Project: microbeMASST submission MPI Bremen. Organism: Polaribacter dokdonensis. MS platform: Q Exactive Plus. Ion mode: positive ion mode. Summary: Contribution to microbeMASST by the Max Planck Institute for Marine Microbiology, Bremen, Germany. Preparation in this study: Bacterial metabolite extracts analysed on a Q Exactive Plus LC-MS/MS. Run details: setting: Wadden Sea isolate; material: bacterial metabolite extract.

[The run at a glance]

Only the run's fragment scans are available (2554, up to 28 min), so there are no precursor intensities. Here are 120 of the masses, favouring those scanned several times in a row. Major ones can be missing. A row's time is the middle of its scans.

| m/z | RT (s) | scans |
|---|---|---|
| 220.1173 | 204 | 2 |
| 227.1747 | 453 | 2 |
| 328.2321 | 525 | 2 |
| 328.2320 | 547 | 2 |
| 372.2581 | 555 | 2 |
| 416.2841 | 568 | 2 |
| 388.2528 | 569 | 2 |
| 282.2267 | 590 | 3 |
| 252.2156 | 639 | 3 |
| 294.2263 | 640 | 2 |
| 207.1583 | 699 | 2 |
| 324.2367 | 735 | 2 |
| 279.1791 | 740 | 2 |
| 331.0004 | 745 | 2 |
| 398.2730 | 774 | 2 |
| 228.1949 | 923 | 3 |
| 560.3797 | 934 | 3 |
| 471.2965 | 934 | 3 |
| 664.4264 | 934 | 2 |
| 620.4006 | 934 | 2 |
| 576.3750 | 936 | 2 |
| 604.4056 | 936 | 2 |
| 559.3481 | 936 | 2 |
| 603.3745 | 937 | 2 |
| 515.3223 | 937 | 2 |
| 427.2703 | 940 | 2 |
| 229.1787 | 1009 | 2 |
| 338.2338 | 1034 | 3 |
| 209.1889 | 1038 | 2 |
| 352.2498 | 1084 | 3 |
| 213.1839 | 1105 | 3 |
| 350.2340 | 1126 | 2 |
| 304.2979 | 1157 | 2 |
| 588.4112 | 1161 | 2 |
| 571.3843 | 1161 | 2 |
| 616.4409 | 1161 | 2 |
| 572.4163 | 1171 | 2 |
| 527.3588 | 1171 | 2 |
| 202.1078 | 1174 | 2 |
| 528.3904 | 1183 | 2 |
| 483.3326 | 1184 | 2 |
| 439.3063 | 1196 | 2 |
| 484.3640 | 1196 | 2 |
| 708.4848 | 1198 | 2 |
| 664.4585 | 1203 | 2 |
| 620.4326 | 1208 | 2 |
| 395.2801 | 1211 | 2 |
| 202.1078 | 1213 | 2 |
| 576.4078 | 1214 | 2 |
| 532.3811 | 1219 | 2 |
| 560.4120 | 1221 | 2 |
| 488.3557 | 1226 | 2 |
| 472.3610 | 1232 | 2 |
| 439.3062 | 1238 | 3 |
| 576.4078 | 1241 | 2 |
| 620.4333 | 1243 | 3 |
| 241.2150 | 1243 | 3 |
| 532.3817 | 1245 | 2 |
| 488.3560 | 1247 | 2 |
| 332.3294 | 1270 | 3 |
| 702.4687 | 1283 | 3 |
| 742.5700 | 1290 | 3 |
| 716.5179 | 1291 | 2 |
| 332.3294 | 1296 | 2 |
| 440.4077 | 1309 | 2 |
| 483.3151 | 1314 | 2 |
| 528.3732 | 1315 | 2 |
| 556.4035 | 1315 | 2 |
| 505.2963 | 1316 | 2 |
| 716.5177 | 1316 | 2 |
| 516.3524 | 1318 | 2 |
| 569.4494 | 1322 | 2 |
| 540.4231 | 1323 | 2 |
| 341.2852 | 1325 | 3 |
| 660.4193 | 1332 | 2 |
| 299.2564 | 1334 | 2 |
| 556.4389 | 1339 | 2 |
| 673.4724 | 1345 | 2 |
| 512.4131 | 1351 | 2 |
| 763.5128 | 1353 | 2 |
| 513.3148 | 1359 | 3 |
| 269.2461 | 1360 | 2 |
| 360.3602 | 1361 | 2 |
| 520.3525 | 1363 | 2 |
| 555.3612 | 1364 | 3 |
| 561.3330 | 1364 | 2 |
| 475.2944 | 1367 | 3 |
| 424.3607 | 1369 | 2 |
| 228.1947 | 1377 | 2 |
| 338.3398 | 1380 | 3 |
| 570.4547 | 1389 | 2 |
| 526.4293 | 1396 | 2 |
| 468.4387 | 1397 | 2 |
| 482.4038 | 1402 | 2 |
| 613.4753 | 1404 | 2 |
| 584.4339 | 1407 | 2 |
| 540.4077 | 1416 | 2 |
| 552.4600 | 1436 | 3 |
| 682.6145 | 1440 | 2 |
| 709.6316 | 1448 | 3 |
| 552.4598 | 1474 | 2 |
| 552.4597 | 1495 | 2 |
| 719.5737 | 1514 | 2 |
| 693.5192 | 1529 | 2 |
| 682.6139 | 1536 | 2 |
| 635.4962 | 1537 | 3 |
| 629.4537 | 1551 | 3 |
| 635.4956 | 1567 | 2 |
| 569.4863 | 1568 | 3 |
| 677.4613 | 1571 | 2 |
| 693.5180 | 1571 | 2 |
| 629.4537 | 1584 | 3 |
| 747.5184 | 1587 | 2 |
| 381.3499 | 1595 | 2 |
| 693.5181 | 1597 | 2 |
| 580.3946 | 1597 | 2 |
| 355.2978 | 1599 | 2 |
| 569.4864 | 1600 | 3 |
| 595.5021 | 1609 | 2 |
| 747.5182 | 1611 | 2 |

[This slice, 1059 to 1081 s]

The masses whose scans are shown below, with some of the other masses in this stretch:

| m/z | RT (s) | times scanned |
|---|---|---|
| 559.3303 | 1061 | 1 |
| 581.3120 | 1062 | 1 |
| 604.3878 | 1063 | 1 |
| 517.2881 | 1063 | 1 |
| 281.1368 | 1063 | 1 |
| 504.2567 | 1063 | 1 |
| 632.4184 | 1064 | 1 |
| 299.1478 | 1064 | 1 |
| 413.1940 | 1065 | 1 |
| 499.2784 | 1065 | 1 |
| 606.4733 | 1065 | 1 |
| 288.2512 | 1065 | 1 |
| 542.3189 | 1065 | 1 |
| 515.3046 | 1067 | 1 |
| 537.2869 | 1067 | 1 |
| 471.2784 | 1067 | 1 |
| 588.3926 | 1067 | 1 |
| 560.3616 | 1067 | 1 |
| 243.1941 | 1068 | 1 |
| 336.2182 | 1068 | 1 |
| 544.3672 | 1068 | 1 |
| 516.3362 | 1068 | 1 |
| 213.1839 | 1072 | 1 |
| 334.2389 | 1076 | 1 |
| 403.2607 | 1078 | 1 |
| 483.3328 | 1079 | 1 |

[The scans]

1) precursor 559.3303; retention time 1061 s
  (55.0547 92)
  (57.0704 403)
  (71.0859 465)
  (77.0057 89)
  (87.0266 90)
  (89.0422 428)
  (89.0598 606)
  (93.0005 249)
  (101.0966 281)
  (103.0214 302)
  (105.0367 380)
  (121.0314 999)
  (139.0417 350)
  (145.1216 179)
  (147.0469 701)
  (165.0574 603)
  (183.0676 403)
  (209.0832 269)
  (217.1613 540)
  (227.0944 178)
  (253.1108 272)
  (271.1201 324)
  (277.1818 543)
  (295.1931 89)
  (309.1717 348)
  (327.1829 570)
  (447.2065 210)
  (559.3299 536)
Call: Small ions: 101.0966 C6H13O+, 89.0598 C4H9O2+, 71.0859 C5H11+, 57.0704 C4H9+, 55.0547 C4H7+. Possible markers: 89.0598 (polyethylene glycol unit).

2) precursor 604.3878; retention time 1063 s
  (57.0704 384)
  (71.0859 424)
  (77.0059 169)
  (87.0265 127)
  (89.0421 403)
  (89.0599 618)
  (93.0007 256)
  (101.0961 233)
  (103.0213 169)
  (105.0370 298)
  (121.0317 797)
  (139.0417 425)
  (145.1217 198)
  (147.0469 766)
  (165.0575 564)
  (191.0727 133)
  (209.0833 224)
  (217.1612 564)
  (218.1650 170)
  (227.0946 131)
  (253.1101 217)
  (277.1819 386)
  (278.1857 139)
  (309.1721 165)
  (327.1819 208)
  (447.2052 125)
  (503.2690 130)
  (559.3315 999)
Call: Neutral losses: C2H7N to 559.3315. Small ions: 101.0961 C6H13O+, 89.0599 C4H9O2+, 71.0859 C5H11+, 57.0704 C4H9+. Possible markers: 89.0599 (polyethylene glycol unit).

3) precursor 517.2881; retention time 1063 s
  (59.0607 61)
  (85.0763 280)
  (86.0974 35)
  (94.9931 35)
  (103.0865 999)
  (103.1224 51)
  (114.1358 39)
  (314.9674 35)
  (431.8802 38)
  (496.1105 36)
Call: Best ion formula, uncertain: C24H47NaO8P+. This ion alone may not settle the call. Some main peaks are unassigned, so the spectrum may be mixed.

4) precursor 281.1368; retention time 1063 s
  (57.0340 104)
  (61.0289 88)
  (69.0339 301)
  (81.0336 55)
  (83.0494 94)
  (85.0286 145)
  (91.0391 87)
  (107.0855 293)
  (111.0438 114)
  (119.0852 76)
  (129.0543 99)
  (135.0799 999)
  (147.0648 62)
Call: The ion is C15H21O5+. (p = 1.00).
Peak formulas, by exact mass: m/z 147.0648 C6H11O4+ | m/z 135.0799 C9H11O+ | m/z 129.0543 C6H9O3+ | m/z 119.0852 C9H11+ | m/z 111.0438 C6H7O2+ | m/z 107.0855 C8H11+ | m/z 91.0391 C3H7O3+ | m/z 85.0286 C4H5O2+ | m/z 83.0494 C5H7O+ | m/z 81.0336 C5H5O+ | m/z 69.0339 C4H5O+ | m/z 61.0289 C2H5O2+ | m/z 57.0340 C3H5O+
Candidates for C15H22O6 [M+H-H2O]+, with the chance of each: Cc1ccc(C2OC(CO)C(O)C(C(O)CO)O2)cc1C: 0.27 | Cc1ccc(C2OCC(O)C(C(O)C(O)CO)O2)cc1C: 0.09 | Cc1ccc(C2OCC(O)C(C(O)C(O)CO)O2)c(C)c1: 0.07 | something else: 0.57

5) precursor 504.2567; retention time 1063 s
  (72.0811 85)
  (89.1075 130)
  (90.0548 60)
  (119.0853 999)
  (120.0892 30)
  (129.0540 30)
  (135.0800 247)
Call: Small ions: 119.0853 C9H11+, 90.0548 C3H8NO2+, 89.1075 C4H13N2+, 72.0811 C4H10N+.

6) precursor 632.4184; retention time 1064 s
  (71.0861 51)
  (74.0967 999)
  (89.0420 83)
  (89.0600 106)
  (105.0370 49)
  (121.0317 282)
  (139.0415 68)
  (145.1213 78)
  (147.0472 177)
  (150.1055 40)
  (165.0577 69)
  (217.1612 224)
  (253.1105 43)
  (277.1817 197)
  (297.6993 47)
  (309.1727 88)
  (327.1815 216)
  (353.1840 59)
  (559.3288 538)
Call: Small ions: 89.0600 C4H9O2+, 74.0967 C4H12N+, 71.0861 C5H11+.

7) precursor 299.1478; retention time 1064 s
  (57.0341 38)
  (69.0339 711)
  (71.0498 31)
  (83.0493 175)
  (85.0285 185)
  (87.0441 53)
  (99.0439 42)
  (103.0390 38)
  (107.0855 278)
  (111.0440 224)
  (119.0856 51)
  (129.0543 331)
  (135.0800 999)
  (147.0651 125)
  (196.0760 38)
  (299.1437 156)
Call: Ion C15H23O6+, likely [M+H]+ of C15H22O6; structure open. (p = 0.98).
Peak formulas, by exact mass: m/z 147.0651 C6H11O4+ | m/z 135.0800 C9H11O+ | m/z 129.0543 C6H9O3+ | m/z 119.0856 C9H11+ | m/z 111.0440 C6H7O2+ | m/z 107.0855 C8H11+ | m/z 99.0439 C5H7O2+ | m/z 87.0441 C4H7O2+ | m/z 85.0285 C4H5O2+ | m/z 83.0493 C5H7O+ | m/z 69.0339 C4H5O+
Candidates for C15H22O6 [M+H]+, with the chance of each: Cc1ccc(C2OCC(O)C(C(O)C(O)CO)O2)cc1C: 0.14 | Cc1ccc(C2OC(CO)C(O)C(C(O)CO)O2)cc1C: 0.11 | Cc1ccc(C2OCC(O)C(C(O)C(O)CO)O2)c(C)c1: 0.05 | something else: 0.70

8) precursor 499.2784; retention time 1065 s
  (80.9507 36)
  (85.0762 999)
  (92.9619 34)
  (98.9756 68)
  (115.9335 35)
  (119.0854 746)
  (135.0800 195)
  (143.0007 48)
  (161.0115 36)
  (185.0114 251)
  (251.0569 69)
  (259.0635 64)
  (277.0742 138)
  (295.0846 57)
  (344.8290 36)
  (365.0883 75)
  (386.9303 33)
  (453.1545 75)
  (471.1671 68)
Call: Small ions: 119.0854 C9H11+, 85.0762 C4H9N2+.

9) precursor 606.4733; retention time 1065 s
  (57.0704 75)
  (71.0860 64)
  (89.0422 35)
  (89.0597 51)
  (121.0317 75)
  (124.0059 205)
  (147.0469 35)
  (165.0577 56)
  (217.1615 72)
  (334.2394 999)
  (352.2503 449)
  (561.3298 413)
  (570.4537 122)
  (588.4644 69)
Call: Ion C33H68NO6S+, likely [M+H]+ of C33H67NO6S; structure open. (p = 0.82). Class: Fatty Acyls.
Peak formulas, by exact mass: m/z 588.4644 C33H66NO5S+ | m/z 570.4537 C33H64NO4S+ | m/z 352.2503 C17H38NO4S+ | m/z 334.2394 C17H36NO3S+ | m/z 217.1615 C12H25OS+ | m/z 165.0577 C6H13O3S+ | m/z 124.0059 C2H6NO3S+ | m/z 121.0317 C4H9O2S+ | m/z 71.0860 C5H11+ | m/z 57.0704 C4H9+
Candidates for C33H67NO6S [M+H]+, with the chance of each: CC(C)CCCCCCCCCCCC(O)C(=O)NC(CS(=O)(=O)O)C(O)CCCCCCCCCCCC(C)C (in silico): 0.07 | CCCCCCCCCCCCCCC(O)C(=O)NC(CS(=O)(=O)O)C(O)CCCCCCCCCCCCCC: 0.04 | something else: 0.89

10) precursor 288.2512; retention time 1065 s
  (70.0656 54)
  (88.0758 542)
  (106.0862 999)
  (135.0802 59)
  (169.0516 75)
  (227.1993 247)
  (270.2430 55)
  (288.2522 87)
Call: Lauryl diethanolamide, C16H33NO3, [M+H]+, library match (level 2). SMILES CCCCCCCCCCCC(=O)N(CCO)CCO Chain, branch and double-bond positions are not determined.
Peak formulas, by exact mass: m/z 288.2522 C16H34NO3+ precursor | m/z 270.2430 C16H32NO2+ | m/z 106.0862 C4H12NO2+ | m/z 88.0758 C4H10NO+ | m/z 70.0656 C4H8N+

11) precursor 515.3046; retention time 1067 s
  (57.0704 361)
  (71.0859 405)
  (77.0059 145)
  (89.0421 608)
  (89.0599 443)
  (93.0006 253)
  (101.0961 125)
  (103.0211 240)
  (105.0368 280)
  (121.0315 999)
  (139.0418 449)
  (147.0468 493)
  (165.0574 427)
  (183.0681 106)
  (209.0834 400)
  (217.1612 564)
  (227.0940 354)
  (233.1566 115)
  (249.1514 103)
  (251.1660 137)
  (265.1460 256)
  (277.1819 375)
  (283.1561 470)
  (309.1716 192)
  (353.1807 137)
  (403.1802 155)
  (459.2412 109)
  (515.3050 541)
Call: Small ions: 101.0961 C6H13O+, 89.0599 C4H9O2+, 71.0859 C5H11+, 57.0704 C4H9+. Possible markers: 89.0599 (polyethylene glycol unit).

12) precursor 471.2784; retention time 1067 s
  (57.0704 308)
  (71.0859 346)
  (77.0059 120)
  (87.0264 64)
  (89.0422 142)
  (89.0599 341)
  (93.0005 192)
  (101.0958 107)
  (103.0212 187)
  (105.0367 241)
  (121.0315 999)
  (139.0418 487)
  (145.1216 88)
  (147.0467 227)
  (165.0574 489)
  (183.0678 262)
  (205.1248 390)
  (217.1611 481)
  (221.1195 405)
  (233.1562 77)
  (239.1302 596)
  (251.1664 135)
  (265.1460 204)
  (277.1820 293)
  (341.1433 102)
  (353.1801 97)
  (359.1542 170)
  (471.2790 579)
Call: Small ions: 101.0958 C6H13O+, 89.0599 C4H9O2+, 71.0859 C5H11+, 57.0704 C4H9+. Possible markers: 89.0599 (polyethylene glycol unit).

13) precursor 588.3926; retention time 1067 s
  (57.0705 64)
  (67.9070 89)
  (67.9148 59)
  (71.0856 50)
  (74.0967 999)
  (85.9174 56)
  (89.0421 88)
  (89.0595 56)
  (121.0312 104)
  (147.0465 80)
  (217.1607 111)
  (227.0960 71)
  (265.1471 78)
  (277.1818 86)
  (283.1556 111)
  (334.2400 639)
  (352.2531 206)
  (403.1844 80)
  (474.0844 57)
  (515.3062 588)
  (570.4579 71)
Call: Small ions: 89.0595 C4H9O2+, 74.0967 C4H12N+, 57.0705 C4H9+.

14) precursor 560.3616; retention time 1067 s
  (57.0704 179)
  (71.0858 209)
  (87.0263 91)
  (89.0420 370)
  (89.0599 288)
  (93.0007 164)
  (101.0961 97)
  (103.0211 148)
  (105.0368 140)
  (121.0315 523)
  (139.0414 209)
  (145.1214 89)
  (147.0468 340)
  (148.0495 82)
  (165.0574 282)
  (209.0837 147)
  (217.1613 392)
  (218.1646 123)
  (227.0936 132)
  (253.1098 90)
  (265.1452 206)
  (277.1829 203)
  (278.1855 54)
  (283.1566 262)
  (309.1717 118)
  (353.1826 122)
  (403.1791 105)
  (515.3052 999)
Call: Neutral losses: C2H7N to 515.3052. Small ions: 101.0961 C6H13O+, 89.0599 C4H9O2+, 71.0858 C5H11+, 57.0704 C4H9+. Possible markers: 89.0599 (polyethylene glycol unit).

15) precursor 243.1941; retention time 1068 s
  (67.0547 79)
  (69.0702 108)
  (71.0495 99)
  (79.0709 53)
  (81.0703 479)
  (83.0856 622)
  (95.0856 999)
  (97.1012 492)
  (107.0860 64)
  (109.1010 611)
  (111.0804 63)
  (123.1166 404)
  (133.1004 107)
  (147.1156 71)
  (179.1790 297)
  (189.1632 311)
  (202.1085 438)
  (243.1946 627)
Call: Ion C14H27O3+, likely [M+H]+ of C14H26O3; structure open. (p = 0.89).
Peak formulas, by exact mass: m/z 243.1946 C14H27O3+ precursor | m/z 189.1632 C14H21+ | m/z 179.1790 C13H23+ | m/z 133.1004 C10H13+ | m/z 123.1166 C9H15+ | m/z 111.0804 C7H11O+ | m/z 109.1010 C8H13+ | m/z 107.0860 C8H11+ | m/z 97.1012 C7H13+ | m/z 95.0856 C7H11+ | m/z 83.0856 C6H11+ | m/z 81.0703 C6H9+ | m/z 71.0495 C4H7O+ | m/z 69.0702 C5H9+ | m/z 67.0547 C5H7+
Candidates for C14H26O3 [M+H]+, with the chance of each: 13-keto myristic acid, CC(=O)CCCCCCCCCCCC(=O)O: 0.12 | something else: 0.88

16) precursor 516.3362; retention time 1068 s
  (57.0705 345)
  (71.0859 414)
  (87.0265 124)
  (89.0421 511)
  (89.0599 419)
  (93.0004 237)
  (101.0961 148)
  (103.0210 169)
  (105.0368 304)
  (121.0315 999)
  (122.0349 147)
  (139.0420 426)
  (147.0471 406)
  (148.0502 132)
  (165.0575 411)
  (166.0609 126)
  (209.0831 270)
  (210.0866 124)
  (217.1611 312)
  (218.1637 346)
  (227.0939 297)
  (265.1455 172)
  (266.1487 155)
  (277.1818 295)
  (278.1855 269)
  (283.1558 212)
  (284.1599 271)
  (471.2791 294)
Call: Neutral losses: C2H7N to 471.2791. Small ions: 101.0961 C6H13O+, 89.0599 C4H9O2+, 71.0859 C5H11+, 57.0705 C4H9+. Possible markers: 89.0599 (polyethylene glycol unit).

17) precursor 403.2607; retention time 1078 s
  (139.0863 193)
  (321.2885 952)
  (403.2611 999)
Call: Tentative formulas, best first: C20H39N2O4S+, score 0.26. Small ions: 139.0863 C7H11N2O+.

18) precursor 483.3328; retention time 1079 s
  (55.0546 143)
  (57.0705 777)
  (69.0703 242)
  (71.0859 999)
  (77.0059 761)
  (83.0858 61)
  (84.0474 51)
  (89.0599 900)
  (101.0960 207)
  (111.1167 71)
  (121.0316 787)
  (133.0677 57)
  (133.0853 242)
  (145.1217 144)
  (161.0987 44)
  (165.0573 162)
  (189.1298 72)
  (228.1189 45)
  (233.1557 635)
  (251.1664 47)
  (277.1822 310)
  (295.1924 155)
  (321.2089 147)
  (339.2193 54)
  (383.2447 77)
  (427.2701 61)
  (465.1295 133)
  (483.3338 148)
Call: Best ion formula, uncertain: C24H51O7S+. (p = 0.63).
Peak formulas, by exact mass: m/z 483.3338 C24H51O7S+ precursor | m/z 383.2447 C18H39O6S+ | m/z 339.2193 C16H35O5S+ | m/z 321.2089 C16H33O4S+ | m/z 295.1924 C14H31O4S+ | m/z 277.1822 C14H29O3S+ | m/z 251.1664 C12H27O3S+ | m/z 189.1298 C10H21OS+ | m/z 165.0573 C6H13O3S+ | m/z 161.0987 C8H17OS+ | m/z 145.1217 C8H17O2+ | m/z 133.0677 C6H13OS+ | m/z 121.0316 C4H9O2S+ | m/z 111.1167 C8H15+ | m/z 101.0960 C6H13O+ | m/z 83.0858 C6H11+ | m/z 77.0059 C2H5OS+ | m/z 71.0859 C5H11+ | m/z 69.0703 C5H9+ | m/z 57.0705 C4H9+ | m/z 55.0546 C4H7+

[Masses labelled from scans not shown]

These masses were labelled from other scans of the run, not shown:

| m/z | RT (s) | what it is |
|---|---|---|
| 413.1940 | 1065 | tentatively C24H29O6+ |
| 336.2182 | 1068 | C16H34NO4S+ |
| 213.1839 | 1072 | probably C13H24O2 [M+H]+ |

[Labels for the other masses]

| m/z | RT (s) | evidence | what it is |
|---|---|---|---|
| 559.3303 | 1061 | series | likely a PEG-type polymer or detergent, in a series with steps of C2H4O |
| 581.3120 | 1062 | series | likely a PEG-type polymer or detergent, in a series with steps of C2H4O |
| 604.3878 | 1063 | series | likely a PEG-type polymer or detergent, in a series with steps of C2H4O |
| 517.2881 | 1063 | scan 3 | tentatively C24H47NaO8P+ (the spectrum may be mixed) |
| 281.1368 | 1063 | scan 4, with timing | probably [M+H-H2O]+ of the molecule that gives 299.1478 (C15H22O6) |
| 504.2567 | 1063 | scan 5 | unassigned |
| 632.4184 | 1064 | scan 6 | unassigned |
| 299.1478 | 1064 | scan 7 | probably C15H22O6 [M+H]+ |
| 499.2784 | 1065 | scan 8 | unassigned |
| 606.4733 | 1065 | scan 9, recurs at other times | probably C33H67NO6S [M+H]+ (perhaps background, or a peak's tail) |
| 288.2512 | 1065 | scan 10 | putatively Lauryl diethanolamide or an isomer, C16H33NO3 [M+H]+, usually a lab contaminant |
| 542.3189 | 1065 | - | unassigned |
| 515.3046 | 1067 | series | likely a PEG-type polymer or detergent, in a series with steps of C2H4O |
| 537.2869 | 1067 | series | likely a PEG-type polymer or detergent, in a series with steps of C2H4O |
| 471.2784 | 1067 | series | likely a PEG-type polymer or detergent, in a series with steps of C2H4O |
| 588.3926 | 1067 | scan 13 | unassigned |
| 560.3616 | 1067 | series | likely a PEG-type polymer or detergent, in a series with steps of C2H4O |
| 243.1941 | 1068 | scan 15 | probably C14H26O3 [M+H]+ |
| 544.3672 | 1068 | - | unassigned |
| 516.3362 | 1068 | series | likely a PEG-type polymer or detergent, in a series with steps of C2H4O |
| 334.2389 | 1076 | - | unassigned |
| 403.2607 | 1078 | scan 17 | unassigned |
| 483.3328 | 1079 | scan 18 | tentatively C24H51O7S+ |

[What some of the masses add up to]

- At 1064 s, 2 masses probably come from one molecule, C15H22O6: 299.1478 [M+H]+ and 281.1368 [M+H-H2O]+.